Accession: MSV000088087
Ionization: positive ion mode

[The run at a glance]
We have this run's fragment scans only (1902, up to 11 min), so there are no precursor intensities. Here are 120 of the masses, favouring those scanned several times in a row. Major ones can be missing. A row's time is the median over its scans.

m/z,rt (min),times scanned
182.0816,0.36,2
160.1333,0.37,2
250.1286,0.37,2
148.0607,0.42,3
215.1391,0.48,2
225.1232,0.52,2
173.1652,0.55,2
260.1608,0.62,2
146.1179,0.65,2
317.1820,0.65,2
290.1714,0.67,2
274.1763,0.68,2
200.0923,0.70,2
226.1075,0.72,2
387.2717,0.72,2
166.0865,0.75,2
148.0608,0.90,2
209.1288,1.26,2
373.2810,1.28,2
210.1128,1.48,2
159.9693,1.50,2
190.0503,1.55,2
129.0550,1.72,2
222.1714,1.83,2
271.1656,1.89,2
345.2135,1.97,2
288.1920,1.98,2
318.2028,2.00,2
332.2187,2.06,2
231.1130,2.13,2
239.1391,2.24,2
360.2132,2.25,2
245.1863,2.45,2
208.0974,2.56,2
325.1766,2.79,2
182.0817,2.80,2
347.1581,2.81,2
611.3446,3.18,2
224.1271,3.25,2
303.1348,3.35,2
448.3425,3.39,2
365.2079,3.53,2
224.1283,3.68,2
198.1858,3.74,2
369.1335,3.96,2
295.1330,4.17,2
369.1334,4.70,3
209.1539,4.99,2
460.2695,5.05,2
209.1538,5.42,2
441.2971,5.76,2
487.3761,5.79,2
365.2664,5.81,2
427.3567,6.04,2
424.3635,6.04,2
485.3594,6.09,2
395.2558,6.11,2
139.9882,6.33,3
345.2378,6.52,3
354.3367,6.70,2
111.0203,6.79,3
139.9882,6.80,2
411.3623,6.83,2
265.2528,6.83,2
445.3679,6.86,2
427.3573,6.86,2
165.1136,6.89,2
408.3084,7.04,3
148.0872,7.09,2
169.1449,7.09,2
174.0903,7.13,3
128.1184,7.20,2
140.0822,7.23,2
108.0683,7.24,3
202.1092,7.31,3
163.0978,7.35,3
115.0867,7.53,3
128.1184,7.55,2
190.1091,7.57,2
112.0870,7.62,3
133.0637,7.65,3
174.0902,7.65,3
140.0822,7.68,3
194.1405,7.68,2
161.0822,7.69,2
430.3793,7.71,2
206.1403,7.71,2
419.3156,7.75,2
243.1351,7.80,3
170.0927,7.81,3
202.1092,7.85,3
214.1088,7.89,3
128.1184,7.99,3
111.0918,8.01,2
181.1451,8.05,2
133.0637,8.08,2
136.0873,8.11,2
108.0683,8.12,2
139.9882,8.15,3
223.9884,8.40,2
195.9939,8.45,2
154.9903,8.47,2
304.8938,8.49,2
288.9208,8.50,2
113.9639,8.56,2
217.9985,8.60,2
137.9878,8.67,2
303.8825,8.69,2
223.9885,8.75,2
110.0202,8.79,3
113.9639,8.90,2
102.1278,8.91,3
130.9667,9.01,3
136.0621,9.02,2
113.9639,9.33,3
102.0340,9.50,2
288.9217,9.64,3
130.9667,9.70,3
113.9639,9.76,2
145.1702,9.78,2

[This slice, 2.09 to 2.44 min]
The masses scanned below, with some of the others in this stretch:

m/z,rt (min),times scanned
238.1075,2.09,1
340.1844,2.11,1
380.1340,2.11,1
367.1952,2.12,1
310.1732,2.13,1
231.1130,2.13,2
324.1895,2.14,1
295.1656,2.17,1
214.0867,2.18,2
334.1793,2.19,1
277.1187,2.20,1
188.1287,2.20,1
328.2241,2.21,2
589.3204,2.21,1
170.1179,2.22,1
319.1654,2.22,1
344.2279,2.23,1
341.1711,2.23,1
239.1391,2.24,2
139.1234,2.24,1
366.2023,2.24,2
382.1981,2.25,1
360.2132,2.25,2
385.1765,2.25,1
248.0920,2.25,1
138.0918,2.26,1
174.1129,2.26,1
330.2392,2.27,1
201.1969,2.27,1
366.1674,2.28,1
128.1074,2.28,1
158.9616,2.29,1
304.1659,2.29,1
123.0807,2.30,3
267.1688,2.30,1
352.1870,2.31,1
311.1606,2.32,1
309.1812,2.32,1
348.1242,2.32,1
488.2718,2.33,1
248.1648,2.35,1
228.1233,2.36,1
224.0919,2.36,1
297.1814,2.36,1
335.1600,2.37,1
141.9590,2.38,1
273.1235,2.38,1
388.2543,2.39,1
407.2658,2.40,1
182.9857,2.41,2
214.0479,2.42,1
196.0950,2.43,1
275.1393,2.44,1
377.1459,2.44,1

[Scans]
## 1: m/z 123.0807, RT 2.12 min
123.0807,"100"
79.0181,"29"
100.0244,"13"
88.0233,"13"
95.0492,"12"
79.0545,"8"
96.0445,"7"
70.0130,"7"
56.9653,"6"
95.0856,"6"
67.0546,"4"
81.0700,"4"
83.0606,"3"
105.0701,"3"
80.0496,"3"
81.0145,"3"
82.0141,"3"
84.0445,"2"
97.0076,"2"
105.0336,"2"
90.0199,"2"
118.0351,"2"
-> Likely formula C8H10O ([M+H]+, ion C8H11O+).
Peak assignments: m/z 67.0546 C5H7+; m/z 79.0181 C5H3O+; m/z 79.0545 C6H7+; m/z 81.0700 C6H9+; m/z 95.0492 C6H7O+; m/z 95.0856 C7H11+; m/z 105.0701 C8H9+; m/z 123.0807 C8H11O+ precursor

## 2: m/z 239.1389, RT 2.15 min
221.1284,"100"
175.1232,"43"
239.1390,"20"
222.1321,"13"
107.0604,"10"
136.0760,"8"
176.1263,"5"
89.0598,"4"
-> Likely formula C12H18N2O3 ([M+H]+, ion C12H19N2O3+).
Peak assignments: m/z 107.0604 C6H7N2+; m/z 136.0760 C8H10NO+; m/z 175.1232 C11H15N2+; m/z 221.1284 C12H17N2O2+; m/z 239.1390 C12H19N2O3+ precursor

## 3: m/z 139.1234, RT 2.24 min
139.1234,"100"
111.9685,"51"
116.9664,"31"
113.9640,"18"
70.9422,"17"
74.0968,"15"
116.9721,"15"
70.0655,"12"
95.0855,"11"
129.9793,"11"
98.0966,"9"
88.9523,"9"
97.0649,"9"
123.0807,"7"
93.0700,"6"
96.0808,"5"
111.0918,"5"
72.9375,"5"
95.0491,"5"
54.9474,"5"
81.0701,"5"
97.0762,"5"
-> Ion formula probably C8H15N2+. The call may need more than this one scan.

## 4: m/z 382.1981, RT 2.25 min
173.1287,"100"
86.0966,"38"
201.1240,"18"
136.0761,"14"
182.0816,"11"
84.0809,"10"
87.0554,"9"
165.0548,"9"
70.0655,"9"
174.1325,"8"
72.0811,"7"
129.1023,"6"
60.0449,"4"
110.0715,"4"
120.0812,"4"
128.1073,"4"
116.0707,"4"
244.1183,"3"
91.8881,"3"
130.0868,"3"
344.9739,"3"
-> Likely formula C18H27N3O6 ([M+H]+, ion C18H28N3O6+).
Peak assignments: m/z 60.0449 C2H6NO+; m/z 70.0655 C4H8N+; m/z 72.0811 C4H10N+; m/z 84.0809 C5H10N+; m/z 86.0966 C5H12N+; m/z 87.0554 C3H7N2O+; m/z 129.1023 C6H13N2O+; m/z 136.0761 C8H10NO+; m/z 165.0548 C9H9O3+; m/z 173.1287 C8H17N2O2+; m/z 182.0816 C9H12NO3+; m/z 201.1240 C9H17N2O3+

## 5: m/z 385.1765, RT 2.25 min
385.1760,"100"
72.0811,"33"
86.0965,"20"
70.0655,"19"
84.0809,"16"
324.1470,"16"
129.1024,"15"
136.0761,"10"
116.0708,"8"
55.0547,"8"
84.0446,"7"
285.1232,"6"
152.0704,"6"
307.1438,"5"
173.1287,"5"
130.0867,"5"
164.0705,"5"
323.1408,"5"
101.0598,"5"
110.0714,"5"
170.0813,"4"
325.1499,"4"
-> Likely formula C21H24N2O5 ([M+H]+, ion C21H25N2O5+). A better scan would help confirm this.
Peak assignments: m/z 55.0547 C4H7+; m/z 70.0655 C4H8N+; m/z 72.0811 C4H10N+; m/z 84.0446 C4H6NO+; m/z 84.0809 C5H10N+; m/z 86.0965 C5H12N+; m/z 101.0598 C5H9O2+; m/z 116.0708 C5H10NO2+; m/z 129.1024 C6H13N2O+; m/z 130.0867 C6H12NO2+; m/z 136.0761 C8H10NO+; m/z 152.0704 C8H10NO2+; m/z 164.0705 C9H10NO2+; m/z 170.0813 C8H12NO3+; m/z 173.1287 C8H17N2O2+; m/z 285.1232 C16H17N2O3+; m/z 307.1438 C19H19N2O2+; m/z 324.1470 C19H20N2O3+•; m/z 385.1760 C21H25N2O5+ precursor
Structure candidates for C21H21NO5 [M+NH4]+, most likely first: (4-oxo-3-phenoxychromen-7-yl) 2-amino-3-methylpentanoate, CCC(C)C(N)C(=O)Oc1ccc2c(=O)c(Oc3ccccc3)coc2c1, p=0.11; other, p=0.89

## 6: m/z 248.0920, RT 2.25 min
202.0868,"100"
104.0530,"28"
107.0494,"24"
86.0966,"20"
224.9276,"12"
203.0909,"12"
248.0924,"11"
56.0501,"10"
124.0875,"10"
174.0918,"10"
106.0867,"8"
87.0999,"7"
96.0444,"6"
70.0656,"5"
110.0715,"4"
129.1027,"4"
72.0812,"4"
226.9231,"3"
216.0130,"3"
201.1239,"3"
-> Ion formula probably C13H14NO4+.
Peak assignments: m/z 56.0501 C3H6N+; m/z 70.0656 C4H8N+; m/z 96.0444 C5H6NO+; m/z 107.0494 C7H7O+; m/z 174.0918 C11H12NO+; m/z 202.0868 C12H12NO2+; m/z 248.0924 C13H14NO4+ precursor

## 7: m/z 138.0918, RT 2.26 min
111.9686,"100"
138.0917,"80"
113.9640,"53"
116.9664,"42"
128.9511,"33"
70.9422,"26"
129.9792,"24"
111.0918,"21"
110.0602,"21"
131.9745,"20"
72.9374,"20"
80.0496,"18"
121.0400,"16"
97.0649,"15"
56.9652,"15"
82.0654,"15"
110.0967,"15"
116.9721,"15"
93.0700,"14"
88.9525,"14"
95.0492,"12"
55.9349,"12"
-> Ion formula probably C8H12NO+. A better scan would help confirm this. Some main peaks are unassigned, so the spectrum may be mixed.

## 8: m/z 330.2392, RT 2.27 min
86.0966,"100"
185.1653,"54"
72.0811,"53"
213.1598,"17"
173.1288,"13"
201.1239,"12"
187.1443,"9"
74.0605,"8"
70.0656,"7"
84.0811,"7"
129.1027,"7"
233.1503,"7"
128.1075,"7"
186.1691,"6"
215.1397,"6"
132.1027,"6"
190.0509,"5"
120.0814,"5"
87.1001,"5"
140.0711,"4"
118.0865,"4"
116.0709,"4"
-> Likely formula C16H31N3O4 ([M+H]+, ion C16H32N3O4+).
Peak assignments: m/z 70.0656 C4H8N+; m/z 72.0811 C4H10N+; m/z 74.0605 C3H8NO+; m/z 84.0811 C5H10N+; m/z 86.0966 C5H12N+; m/z 120.0814 C8H10N+; m/z 128.1075 C7H14NO+; m/z 129.1027 C6H13N2O+; m/z 132.1027 C6H14NO2+; m/z 140.0711 C7H10NO2+; m/z 173.1288 C8H17N2O2+; m/z 185.1653 C10H21N2O+; m/z 187.1443 C9H19N2O2+; m/z 201.1239 C9H17N2O3+; m/z 213.1598 C11H21N2O2+; m/z 215.1397 C10H19N2O3+; m/z 233.1503 C10H21N2O4+
Structure candidates for C16H31N3O4 [M+H]+, most likely first: Leu-Val-Val, CC(C)CC(N)C(=O)NC(C(=O)NC(C(=O)O)C(C)C)C(C)C, p=0.11; Ile-Val-Val, CCC(C)C(N)C(=O)NC(C(=O)NC(C(=O)O)C(C)C)C(C)C, p=0.05; Val-Ile-Val, CCC(C)C(NC(=O)C(N)C(C)C)C(=O)NC(C(=O)O)C(C)C, p=0.05; Val-Leu-Val, CC(C)CC(NC(=O)C(N)C(C)C)C(=O)NC(C(=O)O)C(C)C, p=0.03; other, p=0.76

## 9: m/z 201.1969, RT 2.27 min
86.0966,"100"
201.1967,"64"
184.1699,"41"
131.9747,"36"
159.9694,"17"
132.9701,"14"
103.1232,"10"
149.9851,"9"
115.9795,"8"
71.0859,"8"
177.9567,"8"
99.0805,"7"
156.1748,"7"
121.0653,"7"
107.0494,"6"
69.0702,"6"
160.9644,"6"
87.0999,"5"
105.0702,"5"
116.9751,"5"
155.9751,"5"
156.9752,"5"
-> Likely formula C11H24N2O ([M+H]+, ion C11H25N2O+). Class: Carboximidic acids and derivatives. A better scan would help confirm this.
Peak assignments: m/z 69.0702 C5H9+; m/z 71.0859 C5H11+; m/z 86.0966 C5H12N+; m/z 99.0805 C6H11O+; m/z 103.1232 C5H15N2+; m/z 105.0702 C8H9+; m/z 156.1748 C10H22N+; m/z 184.1699 C11H22NO+; m/z 201.1967 C11H25N2O+ precursor
Structure candidates for C11H24N2O [M+H]+, most likely first: N-(5-aminopentyl)-4-methylpentanamide, CC(C)CCC(=O)NCCCCCN (in silico), p=0.11; N-(5-aminopentyl)hexanamide, CCCCCC(=O)NCCCCCN (in silico), p=0.04; other, p=0.85

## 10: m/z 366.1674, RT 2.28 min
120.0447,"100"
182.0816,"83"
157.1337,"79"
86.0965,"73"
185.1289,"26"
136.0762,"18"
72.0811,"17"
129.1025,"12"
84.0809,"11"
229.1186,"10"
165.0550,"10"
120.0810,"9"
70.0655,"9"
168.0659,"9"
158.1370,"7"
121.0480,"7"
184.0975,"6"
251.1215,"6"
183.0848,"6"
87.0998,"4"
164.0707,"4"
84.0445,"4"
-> Likely formula C17H23N3O6 ([M+H]+, ion C17H24N3O6+).
Peak assignments: m/z 70.0655 C4H8N+; m/z 72.0811 C4H10N+; m/z 84.0445 C4H6NO+; m/z 84.0809 C5H10N+; m/z 86.0965 C5H12N+; m/z 120.0447 C7H6NO+; m/z 120.0810 C8H10N+; m/z 129.1025 C6H13N2O+; m/z 136.0762 C8H10NO+; m/z 157.1337 C8H17N2O+; m/z 164.0707 C9H10NO2+; m/z 165.0550 C9H9O3+; m/z 168.0659 C8H10NO3+; m/z 182.0816 C9H12NO3+; m/z 184.0975 C9H14NO3+; m/z 185.1289 C9H17N2O2+; m/z 229.1186 C10H17N2O4+

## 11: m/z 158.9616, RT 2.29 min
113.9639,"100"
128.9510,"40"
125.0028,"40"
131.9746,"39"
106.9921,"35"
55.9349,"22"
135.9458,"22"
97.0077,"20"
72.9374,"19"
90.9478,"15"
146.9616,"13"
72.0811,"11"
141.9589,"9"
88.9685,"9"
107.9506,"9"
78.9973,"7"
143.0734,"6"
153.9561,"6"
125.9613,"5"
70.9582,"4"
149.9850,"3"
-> Likely salt cluster ion.

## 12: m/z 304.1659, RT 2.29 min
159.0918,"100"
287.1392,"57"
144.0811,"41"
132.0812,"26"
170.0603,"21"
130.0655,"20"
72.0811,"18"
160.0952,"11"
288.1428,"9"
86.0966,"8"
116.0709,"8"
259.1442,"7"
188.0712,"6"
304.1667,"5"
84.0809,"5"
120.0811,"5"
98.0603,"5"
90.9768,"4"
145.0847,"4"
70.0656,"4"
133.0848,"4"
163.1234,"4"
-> [M+H]+ of C16H21N3O3; probably tryptophylvaline, CC(C)C(NC(=O)C(N)Cc1c[nH]c2ccccc12)C(=O)O or a near isomer. Class: Carboxylic acids and derivatives.
Peak assignments: m/z 70.0656 C4H8N+; m/z 72.0811 C4H10N+; m/z 84.0809 C5H10N+; m/z 86.0966 C5H12N+; m/z 98.0603 C5H8NO+; m/z 116.0709 C5H10NO2+; m/z 120.0811 C8H10N+; m/z 130.0655 C9H8N+; m/z 132.0812 C9H10N+; m/z 144.0811 C10H10N+; m/z 159.0918 C10H11N2+; m/z 170.0603 C11H8NO+; m/z 188.0712 C11H10NO2+; m/z 259.1442 C15H19N2O2+; m/z 287.1392 C16H19N2O3+; m/z 304.1667 C16H22N3O3+ precursor

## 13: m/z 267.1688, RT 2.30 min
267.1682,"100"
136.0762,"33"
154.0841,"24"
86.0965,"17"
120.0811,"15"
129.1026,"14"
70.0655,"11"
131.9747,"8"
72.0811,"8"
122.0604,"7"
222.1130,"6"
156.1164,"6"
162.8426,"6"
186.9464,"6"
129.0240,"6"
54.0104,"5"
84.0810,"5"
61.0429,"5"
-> Ion formula probably C12H24N2NaO3+. Another ion of the same compound would help confirm this.
Peak assignments: m/z 70.0655 C4H8N+; m/z 72.0811 C4H10N+; m/z 84.0810 C5H10N+; m/z 86.0965 C5H12N+; m/z 120.0811 C8H10N+; m/z 122.0604 C7H8NO+; m/z 129.1026 C6H13N2O+; m/z 136.0762 C8H10NO+; m/z 154.0841 C6H13NNaO2+; m/z 267.1682 C12H24N2NaO3+ precursor

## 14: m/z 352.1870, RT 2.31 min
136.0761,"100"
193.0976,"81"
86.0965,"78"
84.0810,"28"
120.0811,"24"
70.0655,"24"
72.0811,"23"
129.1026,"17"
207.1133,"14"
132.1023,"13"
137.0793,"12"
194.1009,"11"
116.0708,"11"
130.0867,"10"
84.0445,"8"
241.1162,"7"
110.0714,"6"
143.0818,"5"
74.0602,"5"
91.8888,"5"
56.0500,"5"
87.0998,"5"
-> Tentatively Gly-Tyr-Ile, CCC(C)C(NC(=O)C(Cc1ccc(O)cc1)NC(=O)CN)C(=O)O or a related isomer (C17H25N3O5, [M+H]+).
Peak assignments: m/z 56.0500 C3H6N+; m/z 70.0655 C4H8N+; m/z 72.0811 C4H10N+; m/z 74.0602 C3H8NO+; m/z 84.0445 C4H6NO+; m/z 84.0810 C5H10N+; m/z 86.0965 C5H12N+; m/z 110.0714 C5H8N3+; m/z 116.0708 C5H10NO2+; m/z 120.0811 C8H10N+; m/z 129.1026 C6H13N2O+; m/z 130.0867 C6H12NO2+; m/z 132.1023 C6H14NO2+; m/z 136.0761 C8H10NO+; m/z 143.0818 C6H11N2O2+; m/z 193.0976 C10H13N2O2+; m/z 207.1133 C11H15N2O2+
Structure candidates for C17H25N3O5 [M+H]+, most likely first: Gly-Tyr-Ile, CCC(C)C(NC(=O)C(Cc1ccc(O)cc1)NC(=O)CN)C(=O)O, p=0.08; Gly-Tyr-Leu, CC(C)CC(NC(=O)C(Cc1ccc(O)cc1)NC(=O)CN)C(=O)O, p=0.05; Gly-Leu-Tyr, CC(C)CC(NC(=O)CN)C(=O)NC(Cc1ccc(O)cc1)C(=O)O, p=0.04; other, p=0.83

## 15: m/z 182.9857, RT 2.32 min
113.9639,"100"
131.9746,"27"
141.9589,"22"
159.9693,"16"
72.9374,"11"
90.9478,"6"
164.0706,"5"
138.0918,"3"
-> Likely inorganic or metal-containing ion.

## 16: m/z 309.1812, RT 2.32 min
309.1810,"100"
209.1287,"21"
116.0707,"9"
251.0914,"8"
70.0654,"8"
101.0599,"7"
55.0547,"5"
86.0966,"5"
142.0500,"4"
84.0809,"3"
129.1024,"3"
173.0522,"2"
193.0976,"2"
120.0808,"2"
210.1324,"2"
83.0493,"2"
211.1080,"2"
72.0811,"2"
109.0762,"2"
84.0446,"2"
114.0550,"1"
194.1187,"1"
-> Ion formula probably C16H25N2O4+.
Peak assignments: m/z 55.0547 C4H7+; m/z 70.0654 C4H8N+; m/z 72.0811 C4H10N+; m/z 83.0493 C5H7O+; m/z 84.0446 C4H6NO+; m/z 84.0809 C5H10N+; m/z 86.0966 C5H12N+; m/z 101.0599 C5H9O2+; m/z 109.0762 C6H9N2+; m/z 114.0550 C5H8NO2+; m/z 116.0707 C5H10NO2+; m/z 120.0808 C8H10N+; m/z 129.1024 C6H13N2O+; m/z 142.0500 C6H8NO3+; m/z 193.0976 C10H13N2O2+; m/z 194.1187 C11H16NO2+; m/z 209.1287 C11H17N2O2+; m/z 211.1080 C10H15N2O3+; m/z 309.1810 C16H25N2O4+ precursor

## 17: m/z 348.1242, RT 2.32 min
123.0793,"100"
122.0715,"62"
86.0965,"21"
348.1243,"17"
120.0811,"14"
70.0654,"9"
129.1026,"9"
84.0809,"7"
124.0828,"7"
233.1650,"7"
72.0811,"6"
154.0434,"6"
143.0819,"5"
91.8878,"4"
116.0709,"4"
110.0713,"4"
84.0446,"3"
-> By mass alone: 143.0819 C6H11N2O2+, 129.1026 C6H13N2O+, 122.0715 C6H8N3+, 120.0811 C8H10N+, 86.0965 C5H12N+, 84.0809 C5H10N+, 72.0811 C4H10N+, 70.0654 C4H8N+. Candidate ion formulas, none certain: C15H24Cl2N3O2+ 0.16.

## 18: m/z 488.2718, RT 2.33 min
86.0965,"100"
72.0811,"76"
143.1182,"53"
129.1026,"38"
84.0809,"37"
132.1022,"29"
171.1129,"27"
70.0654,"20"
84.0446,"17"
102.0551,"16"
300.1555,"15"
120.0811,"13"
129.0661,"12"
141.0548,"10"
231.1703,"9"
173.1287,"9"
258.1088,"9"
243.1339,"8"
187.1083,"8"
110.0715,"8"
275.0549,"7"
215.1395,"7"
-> Likely formula C21H37N5O8 ([M+H]+, ion C21H38N5O8+).
Peak assignments: m/z 70.0654 C4H8N+; m/z 72.0811 C4H10N+; m/z 84.0446 C4H6NO+; m/z 84.0809 C5H10N+; m/z 86.0965 C5H12N+; m/z 102.0551 C4H8NO2+; m/z 110.0715 C5H8N3+; m/z 120.0811 C8H10N+; m/z 129.0661 C5H9N2O2+; m/z 129.1026 C6H13N2O+; m/z 132.1022 C6H14NO2+; m/z 141.0548 C7H9O3+; m/z 143.1182 C7H15N2O+; m/z 171.1129 C8H15N2O2+; m/z 173.1287 C8H17N2O2+; m/z 187.1083 C8H15N2O3+; m/z 215.1395 C10H19N2O3+; m/z 231.1703 C11H23N2O3+; m/z 243.1339 C11H19N2O4+; m/z 258.1088 C10H16N3O5+; m/z 300.1555 C13H22N3O5+

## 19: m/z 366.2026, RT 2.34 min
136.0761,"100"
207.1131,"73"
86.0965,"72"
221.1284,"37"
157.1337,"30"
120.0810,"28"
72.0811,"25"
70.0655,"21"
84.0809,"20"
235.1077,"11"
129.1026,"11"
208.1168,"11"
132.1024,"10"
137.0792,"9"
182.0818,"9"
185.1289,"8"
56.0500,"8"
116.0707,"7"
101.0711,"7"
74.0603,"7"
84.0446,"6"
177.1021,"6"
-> Tentatively Ala-Tyr-Ile, CCC(C)C(NC(=O)C(Cc1ccc(O)cc1)NC(=O)C(C)N)C(=O)O or a related isomer (C18H27N3O5, [M+H]+).
Peak assignments: m/z 56.0500 C3H6N+; m/z 70.0655 C4H8N+; m/z 72.0811 C4H10N+; m/z 74.0603 C3H8NO+; m/z 84.0446 C4H6NO+; m/z 84.0809 C5H10N+; m/z 86.0965 C5H12N+; m/z 101.0711 C4H9N2O+; m/z 116.0707 C5H10NO2+; m/z 120.0810 C8H10N+; m/z 129.1026 C6H13N2O+; m/z 132.1024 C6H14NO2+; m/z 136.0761 C8H10NO+; m/z 157.1337 C8H17N2O+; m/z 177.1021 C10H13N2O+; m/z 182.0818 C9H12NO3+; m/z 185.1289 C9H17N2O2+; m/z 207.1131 C11H15N2O2+; m/z 221.1284 C12H17N2O2+; m/z 235.1077 C12H15N2O3+

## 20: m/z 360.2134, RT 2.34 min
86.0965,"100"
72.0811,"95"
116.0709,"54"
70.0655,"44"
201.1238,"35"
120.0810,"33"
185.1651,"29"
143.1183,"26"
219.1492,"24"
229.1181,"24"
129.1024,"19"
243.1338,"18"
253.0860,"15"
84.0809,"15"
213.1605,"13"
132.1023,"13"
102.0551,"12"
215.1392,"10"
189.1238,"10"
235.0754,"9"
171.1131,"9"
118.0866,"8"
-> Likely formula C16H29N3O6 ([M+H]+, ion C16H30N3O6+).
Peak assignments: m/z 70.0655 C4H8N+; m/z 72.0811 C4H10N+; m/z 84.0809 C5H10N+; m/z 86.0965 C5H12N+; m/z 102.0551 C4H8NO2+; m/z 116.0709 C5H10NO2+; m/z 118.0866 C5H12NO2+; m/z 120.0810 C8H10N+; m/z 129.1024 C6H13N2O+; m/z 132.1023 C6H14NO2+; m/z 143.1183 C7H15N2O+; m/z 171.1131 C8H15N2O2+; m/z 185.1651 C10H21N2O+; m/z 189.1238 C8H17N2O3+; m/z 201.1238 C9H17N2O3+; m/z 213.1605 C11H21N2O2+; m/z 215.1392 C10H19N2O3+; m/z 219.1492 C13H19N2O+; m/z 229.1181 C10H17N2O4+; m/z 243.1338 C11H19N2O4+

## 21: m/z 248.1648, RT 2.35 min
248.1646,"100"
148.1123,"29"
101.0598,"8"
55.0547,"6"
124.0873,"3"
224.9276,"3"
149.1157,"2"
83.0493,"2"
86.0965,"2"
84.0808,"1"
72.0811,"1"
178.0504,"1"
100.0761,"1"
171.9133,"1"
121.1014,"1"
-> Composition C15H22NO2+; not identified further.
Peak assignments: m/z 55.0547 C4H7+; m/z 83.0493 C5H7O+; m/z 84.0808 C5H10N+; m/z 86.0965 C5H12N+; m/z 101.0598 C5H9O2+; m/z 148.1123 C10H14N+; m/z 248.1646 C15H22NO2+ precursor

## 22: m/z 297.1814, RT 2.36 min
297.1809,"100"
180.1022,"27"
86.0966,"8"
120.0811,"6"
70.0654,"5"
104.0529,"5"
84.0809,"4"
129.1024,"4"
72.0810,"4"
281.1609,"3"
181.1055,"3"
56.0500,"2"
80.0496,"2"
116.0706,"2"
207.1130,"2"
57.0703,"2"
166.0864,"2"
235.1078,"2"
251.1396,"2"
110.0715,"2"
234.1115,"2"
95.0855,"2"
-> Ion formula probably C15H25N2O4+.
Peak assignments: m/z 56.0500 C3H6N+; m/z 57.0703 C4H9+; m/z 70.0654 C4H8N+; m/z 72.0810 C4H10N+; m/z 80.0496 C5H6N+; m/z 84.0809 C5H10N+; m/z 86.0966 C5H12N+; m/z 95.0855 C7H11+; m/z 116.0706 C5H10NO2+; m/z 120.0811 C8H10N+; m/z 129.1024 C6H13N2O+; m/z 166.0864 C9H12NO2+; m/z 180.1022 C10H14NO2+; m/z 207.1130 C11H15N2O2+; m/z 235.1078 C12H15N2O3+; m/z 251.1396 C13H19N2O3+; m/z 297.1809 C15H25N2O4+ precursor

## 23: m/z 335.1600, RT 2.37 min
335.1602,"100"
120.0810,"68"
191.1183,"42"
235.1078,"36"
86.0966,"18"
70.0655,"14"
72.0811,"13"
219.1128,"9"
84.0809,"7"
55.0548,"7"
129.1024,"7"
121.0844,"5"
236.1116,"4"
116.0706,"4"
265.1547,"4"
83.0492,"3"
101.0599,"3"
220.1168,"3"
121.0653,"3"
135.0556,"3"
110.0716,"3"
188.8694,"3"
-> Ion formula probably C17H23N2O5+.
Peak assignments: m/z 55.0548 C4H7+; m/z 70.0655 C4H8N+; m/z 72.0811 C4H10N+; m/z 83.0492 C5H7O+; m/z 84.0809 C5H10N+; m/z 86.0966 C5H12N+; m/z 101.0599 C5H9O2+; m/z 116.0706 C5H10NO2+; m/z 120.0810 C8H10N+; m/z 121.0653 C8H9O+; m/z 129.1024 C6H13N2O+; m/z 135.0556 C7H7N2O+; m/z 191.1183 C11H15N2O+; m/z 219.1128 C12H15N2O2+; m/z 235.1078 C12H15N2O3+; m/z 265.1547 C14H21N2O3+; m/z 335.1602 C17H23N2O5+ precursor

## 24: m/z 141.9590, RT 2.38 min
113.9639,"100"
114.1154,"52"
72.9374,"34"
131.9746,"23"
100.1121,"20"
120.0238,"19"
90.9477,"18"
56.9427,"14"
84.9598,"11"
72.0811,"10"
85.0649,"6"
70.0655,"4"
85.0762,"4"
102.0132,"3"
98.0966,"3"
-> Likely inorganic or metal-containing ion.

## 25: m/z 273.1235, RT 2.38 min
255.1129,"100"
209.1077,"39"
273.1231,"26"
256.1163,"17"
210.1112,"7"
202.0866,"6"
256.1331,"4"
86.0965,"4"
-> Likely formula C15H16N2O3 ([M+H]+, ion C15H17N2O3+).
Peak assignments: m/z 202.0866 C12H12NO2+; m/z 209.1077 C14H13N2+; m/z 255.1129 C15H15N2O2+; m/z 273.1231 C15H17N2O3+ precursor

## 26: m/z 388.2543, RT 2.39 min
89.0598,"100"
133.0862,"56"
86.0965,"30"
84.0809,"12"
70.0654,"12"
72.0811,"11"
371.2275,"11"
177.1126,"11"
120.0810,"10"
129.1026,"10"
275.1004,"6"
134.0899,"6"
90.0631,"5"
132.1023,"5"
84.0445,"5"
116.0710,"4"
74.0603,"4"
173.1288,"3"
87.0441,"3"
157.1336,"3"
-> Composition C16H38NO9+; not identified further. Class: Organooxygen compounds.
Peak assignments: m/z 89.0598 C4H9O2+; m/z 133.0862 C6H13O3+; m/z 177.1126 C8H17O4+; m/z 371.2275 C16H35O9+

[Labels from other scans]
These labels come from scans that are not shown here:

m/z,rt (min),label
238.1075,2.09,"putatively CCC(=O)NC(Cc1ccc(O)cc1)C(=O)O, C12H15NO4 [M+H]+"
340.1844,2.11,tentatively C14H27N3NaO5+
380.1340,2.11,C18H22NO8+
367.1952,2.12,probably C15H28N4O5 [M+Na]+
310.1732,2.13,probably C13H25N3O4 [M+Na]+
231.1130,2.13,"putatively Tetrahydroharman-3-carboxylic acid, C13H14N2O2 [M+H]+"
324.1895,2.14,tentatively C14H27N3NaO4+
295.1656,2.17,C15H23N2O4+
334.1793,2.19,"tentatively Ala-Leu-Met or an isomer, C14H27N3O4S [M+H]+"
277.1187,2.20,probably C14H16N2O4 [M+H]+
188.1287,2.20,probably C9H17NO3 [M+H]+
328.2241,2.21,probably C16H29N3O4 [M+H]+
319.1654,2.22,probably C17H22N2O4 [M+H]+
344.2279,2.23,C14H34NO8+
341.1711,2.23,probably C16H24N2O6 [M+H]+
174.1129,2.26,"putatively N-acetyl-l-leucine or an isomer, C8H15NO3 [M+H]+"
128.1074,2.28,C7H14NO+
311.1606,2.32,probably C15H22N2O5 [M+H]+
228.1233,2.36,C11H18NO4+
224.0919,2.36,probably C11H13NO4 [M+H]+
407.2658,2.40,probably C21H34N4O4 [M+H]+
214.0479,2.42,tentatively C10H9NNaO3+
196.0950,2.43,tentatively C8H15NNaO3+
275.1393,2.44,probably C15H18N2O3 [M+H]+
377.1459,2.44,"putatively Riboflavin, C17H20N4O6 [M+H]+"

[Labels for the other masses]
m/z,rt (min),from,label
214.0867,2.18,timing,probably [M+H-NH3]+ of the molecule that gives 231.1130 (putatively Tetrahydroharman-3-carboxylic acid)
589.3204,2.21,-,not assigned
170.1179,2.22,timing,probably [M+H-H2O]+ of the molecule that gives 188.1287 (C9H17NO3)
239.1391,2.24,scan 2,probably C12H18N2O3 [M+H]+
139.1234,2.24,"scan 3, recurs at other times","tentatively C8H15N2+ (perhaps background, or a peak's tail)"
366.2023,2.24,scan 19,"tentatively Ala-Tyr-Ile or an isomer, C18H27N3O5 [M+H]+"
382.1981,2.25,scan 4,probably C18H27N3O6 [M+H]+
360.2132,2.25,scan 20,probably C16H29N3O6 [M+H]+
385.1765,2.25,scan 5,probably C21H24N2O5 [M+H]+
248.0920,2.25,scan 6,tentatively C13H14NO4+
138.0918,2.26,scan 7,tentatively C8H12NO+ (the spectrum may be mixed)
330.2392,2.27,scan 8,probably C16H31N3O4 [M+H]+
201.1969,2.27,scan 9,probably C11H24N2O [M+H]+
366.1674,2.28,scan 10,probably C17H23N3O6 [M+H]+
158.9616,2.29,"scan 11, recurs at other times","probably a salt cluster ion (perhaps background, or a peak's tail)"
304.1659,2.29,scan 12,"likely tryptophylvaline or an isomer, C16H21N3O3 [M+H]+"
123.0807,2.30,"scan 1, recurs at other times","probably C8H10O [M+H]+ (perhaps background, or a peak's tail)"
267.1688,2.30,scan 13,tentatively C12H24N2NaO3+
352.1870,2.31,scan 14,"tentatively Gly-Tyr-Ile or an isomer, C17H25N3O5 [M+H]+"
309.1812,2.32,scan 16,tentatively C16H25N2O4+
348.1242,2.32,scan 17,not assigned
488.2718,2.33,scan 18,probably C21H37N5O8 [M+H]+
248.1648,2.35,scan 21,C15H22NO2+
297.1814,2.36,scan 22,tentatively C15H25N2O4+
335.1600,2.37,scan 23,tentatively C17H23N2O5+
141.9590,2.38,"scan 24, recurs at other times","probably an inorganic or metal-containing ion (perhaps background, or a peak's tail)"
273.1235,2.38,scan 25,probably C15H16N2O3 [M+H]+
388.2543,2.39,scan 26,C16H38NO9+
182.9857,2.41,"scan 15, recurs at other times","probably an inorganic or metal-containing ion (perhaps background, or a peak's tail)"

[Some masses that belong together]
- At 2.13 min, 2 masses probably come from one molecule, putatively Tetrahydroharman-3-carboxylic acid (C13H14N2O2): 231.1130 [M+H]+ and 214.0867 [M+H-NH3]+.
- At 2.20 min, 2 masses probably come from one molecule, C9H17NO3: 188.1287 [M+H]+ and 170.1179 [M+H-H2O]+.